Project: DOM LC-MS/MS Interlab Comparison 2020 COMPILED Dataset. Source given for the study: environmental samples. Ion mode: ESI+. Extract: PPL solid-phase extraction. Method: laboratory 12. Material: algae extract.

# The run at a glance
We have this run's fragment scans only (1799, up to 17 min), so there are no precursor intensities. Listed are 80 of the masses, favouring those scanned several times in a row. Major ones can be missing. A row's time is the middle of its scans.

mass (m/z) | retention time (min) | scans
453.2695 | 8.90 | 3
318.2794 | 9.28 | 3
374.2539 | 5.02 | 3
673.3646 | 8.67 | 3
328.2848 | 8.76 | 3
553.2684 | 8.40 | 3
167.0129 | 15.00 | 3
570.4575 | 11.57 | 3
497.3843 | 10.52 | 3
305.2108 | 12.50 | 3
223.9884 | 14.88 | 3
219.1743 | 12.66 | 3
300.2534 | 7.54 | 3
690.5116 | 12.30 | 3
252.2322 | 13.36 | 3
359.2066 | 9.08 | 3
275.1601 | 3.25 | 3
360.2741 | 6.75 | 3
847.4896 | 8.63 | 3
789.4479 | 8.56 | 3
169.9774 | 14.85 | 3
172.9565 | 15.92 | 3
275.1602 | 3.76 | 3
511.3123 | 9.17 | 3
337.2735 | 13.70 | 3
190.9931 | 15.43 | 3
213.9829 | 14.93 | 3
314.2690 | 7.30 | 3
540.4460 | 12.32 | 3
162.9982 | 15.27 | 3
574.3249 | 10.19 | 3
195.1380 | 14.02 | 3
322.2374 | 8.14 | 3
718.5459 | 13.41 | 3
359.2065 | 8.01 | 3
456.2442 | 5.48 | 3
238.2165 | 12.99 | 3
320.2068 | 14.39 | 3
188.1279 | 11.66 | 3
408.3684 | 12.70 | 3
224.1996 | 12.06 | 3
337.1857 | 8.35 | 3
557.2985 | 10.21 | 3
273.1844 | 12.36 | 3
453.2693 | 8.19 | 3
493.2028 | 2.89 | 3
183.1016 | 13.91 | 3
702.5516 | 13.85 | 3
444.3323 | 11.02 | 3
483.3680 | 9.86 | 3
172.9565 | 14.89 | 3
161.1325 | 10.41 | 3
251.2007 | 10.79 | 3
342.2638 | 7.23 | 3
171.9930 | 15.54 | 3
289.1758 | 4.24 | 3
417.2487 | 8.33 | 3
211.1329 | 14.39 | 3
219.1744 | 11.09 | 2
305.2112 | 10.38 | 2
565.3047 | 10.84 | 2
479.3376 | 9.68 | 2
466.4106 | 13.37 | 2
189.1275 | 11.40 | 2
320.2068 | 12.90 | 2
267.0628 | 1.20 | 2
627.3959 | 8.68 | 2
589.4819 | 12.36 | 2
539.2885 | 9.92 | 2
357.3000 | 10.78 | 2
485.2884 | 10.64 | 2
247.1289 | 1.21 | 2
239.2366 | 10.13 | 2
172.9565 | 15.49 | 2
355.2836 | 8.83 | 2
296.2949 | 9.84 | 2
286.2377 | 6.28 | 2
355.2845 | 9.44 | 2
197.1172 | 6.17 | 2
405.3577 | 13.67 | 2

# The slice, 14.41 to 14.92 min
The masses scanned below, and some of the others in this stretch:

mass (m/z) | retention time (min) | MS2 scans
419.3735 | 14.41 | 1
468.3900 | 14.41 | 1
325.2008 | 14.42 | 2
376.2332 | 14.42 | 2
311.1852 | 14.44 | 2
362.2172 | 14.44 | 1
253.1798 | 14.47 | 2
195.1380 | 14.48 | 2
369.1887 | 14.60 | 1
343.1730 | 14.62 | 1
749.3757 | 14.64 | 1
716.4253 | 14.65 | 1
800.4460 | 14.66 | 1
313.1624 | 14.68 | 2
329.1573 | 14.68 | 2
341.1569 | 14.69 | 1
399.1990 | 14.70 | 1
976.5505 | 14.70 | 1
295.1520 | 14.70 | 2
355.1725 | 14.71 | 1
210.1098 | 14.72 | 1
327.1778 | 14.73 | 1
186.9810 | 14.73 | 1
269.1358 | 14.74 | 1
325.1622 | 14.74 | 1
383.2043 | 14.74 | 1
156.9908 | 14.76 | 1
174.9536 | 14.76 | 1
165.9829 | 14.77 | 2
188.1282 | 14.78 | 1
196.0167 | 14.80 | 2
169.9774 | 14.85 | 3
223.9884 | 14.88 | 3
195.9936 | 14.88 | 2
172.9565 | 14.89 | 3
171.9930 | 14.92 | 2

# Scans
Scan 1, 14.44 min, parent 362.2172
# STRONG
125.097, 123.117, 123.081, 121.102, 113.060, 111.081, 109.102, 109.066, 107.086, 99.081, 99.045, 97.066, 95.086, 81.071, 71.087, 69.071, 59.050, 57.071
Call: Ion C17H32NO7+, likely [M+NH4]+ of C17H28O7; structure open.
Peak formulas, by exact mass:
  57.071 C4H9+
  59.050 C3H7O+
  69.071 C5H9+
  71.087 C5H11+
  81.071 C6H9+
  95.086 C7H11+
  97.066 C6H9O+
  99.045 C5H7O2+
  99.081 C6H11O+
  107.086 C8H11+
  109.066 C7H9O+
  109.102 C8H13+
  111.081 C7H11O+
  113.060 C6H9O2+

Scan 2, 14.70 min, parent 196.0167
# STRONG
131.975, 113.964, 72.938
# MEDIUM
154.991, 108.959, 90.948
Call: Reads as inorganic or metal-containing ion.

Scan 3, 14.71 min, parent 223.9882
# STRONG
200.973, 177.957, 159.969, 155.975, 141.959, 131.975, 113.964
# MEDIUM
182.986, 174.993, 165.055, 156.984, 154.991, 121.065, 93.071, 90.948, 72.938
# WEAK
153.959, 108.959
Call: Reads as inorganic or metal-containing ion.

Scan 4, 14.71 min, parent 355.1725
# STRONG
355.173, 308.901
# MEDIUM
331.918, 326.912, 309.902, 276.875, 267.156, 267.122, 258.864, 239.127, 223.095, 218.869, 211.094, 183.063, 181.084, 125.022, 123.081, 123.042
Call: Ion C16H28NaO7+, likely [M+Na]+ of C16H28O7; structure open.

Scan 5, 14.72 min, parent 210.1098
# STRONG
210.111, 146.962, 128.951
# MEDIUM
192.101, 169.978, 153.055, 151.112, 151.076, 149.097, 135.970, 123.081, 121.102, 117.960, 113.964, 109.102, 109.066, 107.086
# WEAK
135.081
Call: Ion formula C9H17NNaO3+; adduct and structure open. Another ion of the same compound would help confirm this. Some main peaks are unassigned, so the spectrum may be mixed.

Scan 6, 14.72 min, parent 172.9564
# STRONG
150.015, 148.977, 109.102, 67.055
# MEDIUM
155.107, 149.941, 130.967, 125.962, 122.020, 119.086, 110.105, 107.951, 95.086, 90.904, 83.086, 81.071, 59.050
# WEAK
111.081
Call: Reads as inorganic or metal-containing ion. A better scan would help confirm this.

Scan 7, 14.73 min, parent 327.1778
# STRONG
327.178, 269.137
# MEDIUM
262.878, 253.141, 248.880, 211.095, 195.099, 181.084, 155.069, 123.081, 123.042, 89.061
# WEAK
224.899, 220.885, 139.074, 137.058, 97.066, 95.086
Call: Ion C15H28NaO6+, likely [M+Na]+ of C15H28O6; structure open.
Peak formulas, by exact mass:
  89.061 C4H9O2+
  95.086 C7H11+
  97.066 C6H9O+
  123.042 C5H8NaO2+
  137.058 C6H10NaO2+
  139.074 C6H12NaO2+
  155.069 C6H12NaO3+
  181.084 C8H14NaO3+
  211.095 C9H16NaO4+
  327.178 precursor

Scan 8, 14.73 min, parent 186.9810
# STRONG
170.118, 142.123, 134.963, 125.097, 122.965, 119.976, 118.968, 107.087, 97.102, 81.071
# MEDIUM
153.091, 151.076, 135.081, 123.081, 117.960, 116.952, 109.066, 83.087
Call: Reads as inorganic or metal-containing ion. A better scan would help confirm this.

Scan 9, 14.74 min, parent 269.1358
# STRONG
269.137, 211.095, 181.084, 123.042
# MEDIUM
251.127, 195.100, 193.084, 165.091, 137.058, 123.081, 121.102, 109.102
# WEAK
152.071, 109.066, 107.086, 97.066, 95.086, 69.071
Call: Ion C12H22NaO5+, likely [M+Na]+ of C12H22O5; structure open.
Peak formulas, by exact mass:
  69.071 C5H9+
  95.086 C7H11+
  97.066 C6H9O+
  107.086 C8H11+
  109.066 C7H9O+
  109.102 C8H13+
  123.042 C5H8NaO2+
  137.058 C6H10NaO2+
  165.091 C10H13O2+
  181.084 C8H14NaO3+ (C4H8O2 lost)
  193.084 C9H14NaO3+ (C3H8O2 lost)
  195.100 C9H16NaO3+ (C3H6O2 lost)
  211.095 C9H16NaO4+ (C3H6O lost)
  251.127 C12H20NaO4+ (H2O lost)
  269.137 precursor

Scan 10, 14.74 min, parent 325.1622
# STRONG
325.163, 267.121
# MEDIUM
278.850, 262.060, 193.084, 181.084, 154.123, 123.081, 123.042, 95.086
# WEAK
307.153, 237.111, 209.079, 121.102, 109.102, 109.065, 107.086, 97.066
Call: Ion formula probably C15H26NaO6+.
Peak formulas, by exact mass:
  95.086 C7H11+
  97.066 C6H9O+
  107.086 C8H11+
  109.065 C7H9O+
  109.102 C8H13+
  123.042 C5H8NaO2+
  181.084 C8H14NaO3+
  193.084 C9H14NaO3+
  209.079 C9H14NaO4+
  237.111 C11H18NaO4+ (C4H8O2 lost)
  307.153 C15H24NaO5+ (H2O lost)
  325.163 precursor

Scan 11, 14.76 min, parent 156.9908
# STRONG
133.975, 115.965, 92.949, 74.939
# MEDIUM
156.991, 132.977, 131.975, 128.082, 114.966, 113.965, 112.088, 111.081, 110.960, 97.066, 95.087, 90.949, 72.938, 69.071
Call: Reads as inorganic or metal-containing ion.

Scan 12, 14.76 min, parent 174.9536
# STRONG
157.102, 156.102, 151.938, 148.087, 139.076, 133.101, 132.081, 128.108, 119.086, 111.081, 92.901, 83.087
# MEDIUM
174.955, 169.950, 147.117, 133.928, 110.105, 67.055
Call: Reads as inorganic or metal-containing ion. A better scan would help confirm this.

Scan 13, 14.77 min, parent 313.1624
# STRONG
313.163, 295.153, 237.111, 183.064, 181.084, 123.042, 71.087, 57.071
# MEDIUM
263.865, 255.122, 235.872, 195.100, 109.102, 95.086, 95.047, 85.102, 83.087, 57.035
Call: Ion formula probably C14H26NaO6+.
Peak formulas, by exact mass:
  57.035 C3H5O+
  57.071 C4H9+
  71.087 C5H11+
  83.087 C6H11+
  85.102 C6H13+
  95.047 C4H8NaO+
  95.086 C7H11+
  109.102 C8H13+
  123.042 C5H8NaO2+
  181.084 C8H14NaO3+
  183.064 C7H12NaO4+
  195.100 C9H16NaO3+
  237.111 C11H18NaO4+ (C3H8O2 lost)
  255.122 C11H20NaO5+ (C3H6O lost)
  295.153 C14H24NaO5+ (H2O lost)
  313.163 precursor

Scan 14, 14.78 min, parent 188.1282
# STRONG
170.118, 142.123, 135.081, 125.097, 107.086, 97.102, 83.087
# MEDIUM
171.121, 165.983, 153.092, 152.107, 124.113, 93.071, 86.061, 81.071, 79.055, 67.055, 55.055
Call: [M+H]+ of C9H17NO3; best candidate, uncertain: 9-amino-9-oxononanoic acid, NC(=O)CCCCCCCC(=O)O.
Peak formulas, by exact mass:
  55.055 C4H7+
  67.055 C5H7+
  79.055 C6H7+
  81.071 C6H9+
  83.087 C6H11+
  86.061 C4H8NO+
  93.071 C7H9+
  97.102 C7H13+ (C2H5NO3 lost)
  107.086 C8H11+
  124.113 C8H14N+ (CH2O2 + H2O lost)
  135.081 C9H11O+ (2 H2O + NH3 lost)
  142.123 C8H16NO+ (CH2O2 lost)
  152.107 C9H14NO+ (2 H2O lost)
  153.092 C9H13O2+ (H2O + NH3 lost)
  170.118 C9H16NO2+ (H2O lost)
Structure candidates for C9H17NO3 [M+H]+, most likely first:
  9-amino-9-oxononanoic acid, NC(=O)CCCCCCCC(=O)O (51%)
  8-amino-7-oxononanoic acid, CC(N)C(=O)CCCCCC(=O)O (7%)
  8-amino-2-methyl-8-oxooctanoic acid, CC(CCCCCC(N)=O)C(=O)O (5%)
  other (37%)

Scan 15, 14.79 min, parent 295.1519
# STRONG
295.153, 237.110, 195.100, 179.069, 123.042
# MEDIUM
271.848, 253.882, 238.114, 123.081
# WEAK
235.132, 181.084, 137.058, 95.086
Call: Ion C14H24NaO5+, likely [M+Na]+ of C14H24O5; structure open.
Peak formulas, by exact mass:
  95.086 C7H11+
  123.042 C5H8NaO2+
  137.058 C6H10NaO2+
  179.069 C8H12NaO3+
  181.084 C8H14NaO3+
  195.100 C9H16NaO3+
  235.132 C12H20NaO3+ (C2H4O2 lost)
  237.110 C11H18NaO4+ (C3H6O lost)
  295.153 precursor

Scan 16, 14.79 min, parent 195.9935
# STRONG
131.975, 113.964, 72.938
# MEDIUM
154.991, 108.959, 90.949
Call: Reads as inorganic or metal-containing ion.

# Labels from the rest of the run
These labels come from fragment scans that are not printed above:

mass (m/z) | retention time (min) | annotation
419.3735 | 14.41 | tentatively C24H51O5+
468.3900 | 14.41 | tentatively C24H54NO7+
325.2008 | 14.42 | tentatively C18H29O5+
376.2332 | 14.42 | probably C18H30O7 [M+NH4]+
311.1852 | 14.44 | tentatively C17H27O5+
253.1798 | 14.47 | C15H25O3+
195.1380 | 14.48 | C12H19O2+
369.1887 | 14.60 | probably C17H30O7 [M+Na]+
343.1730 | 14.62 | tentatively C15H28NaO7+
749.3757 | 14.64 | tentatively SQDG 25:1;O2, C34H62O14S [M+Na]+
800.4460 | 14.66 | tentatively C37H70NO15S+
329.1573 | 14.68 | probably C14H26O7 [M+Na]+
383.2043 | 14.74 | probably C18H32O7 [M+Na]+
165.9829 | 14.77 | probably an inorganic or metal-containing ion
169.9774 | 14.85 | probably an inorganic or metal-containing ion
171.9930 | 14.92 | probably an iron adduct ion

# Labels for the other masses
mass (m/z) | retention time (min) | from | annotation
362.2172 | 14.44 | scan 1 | probably C17H28O7 [M+NH4]+
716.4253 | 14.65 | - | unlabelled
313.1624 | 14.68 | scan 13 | tentatively C14H26NaO6+
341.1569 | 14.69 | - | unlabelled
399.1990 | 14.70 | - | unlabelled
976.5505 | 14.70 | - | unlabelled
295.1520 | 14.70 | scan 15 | probably C14H24O5 [M+Na]+
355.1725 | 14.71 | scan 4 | probably C16H28O7 [M+Na]+
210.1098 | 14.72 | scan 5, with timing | probably [M+Na]+ of the molecule that gives 188.1282 (tentatively 9-amino-9-oxononanoic acid)
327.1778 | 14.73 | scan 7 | probably C15H28O6 [M+Na]+
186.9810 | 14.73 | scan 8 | probably an inorganic or metal-containing ion
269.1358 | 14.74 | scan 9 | probably C12H22O5 [M+Na]+
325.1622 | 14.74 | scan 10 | tentatively C15H26NaO6+
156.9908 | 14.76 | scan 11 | probably an inorganic or metal-containing ion
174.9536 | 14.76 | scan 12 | probably an inorganic or metal-containing ion
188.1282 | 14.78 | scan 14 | tentatively 9-amino-9-oxononanoic acid, C9H17NO3 [M+H]+
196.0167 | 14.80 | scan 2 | probably an inorganic or metal-containing ion
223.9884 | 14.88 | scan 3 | probably an inorganic or metal-containing ion
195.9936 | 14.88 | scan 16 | probably an inorganic or metal-containing ion
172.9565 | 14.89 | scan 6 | probably an inorganic or metal-containing ion

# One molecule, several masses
- At 14.78 min, 2 masses probably come from one molecule, tentatively 9-amino-9-oxononanoic acid (C9H17NO3): 188.1282 [M+H]+ and 210.1098 [M+Na]+.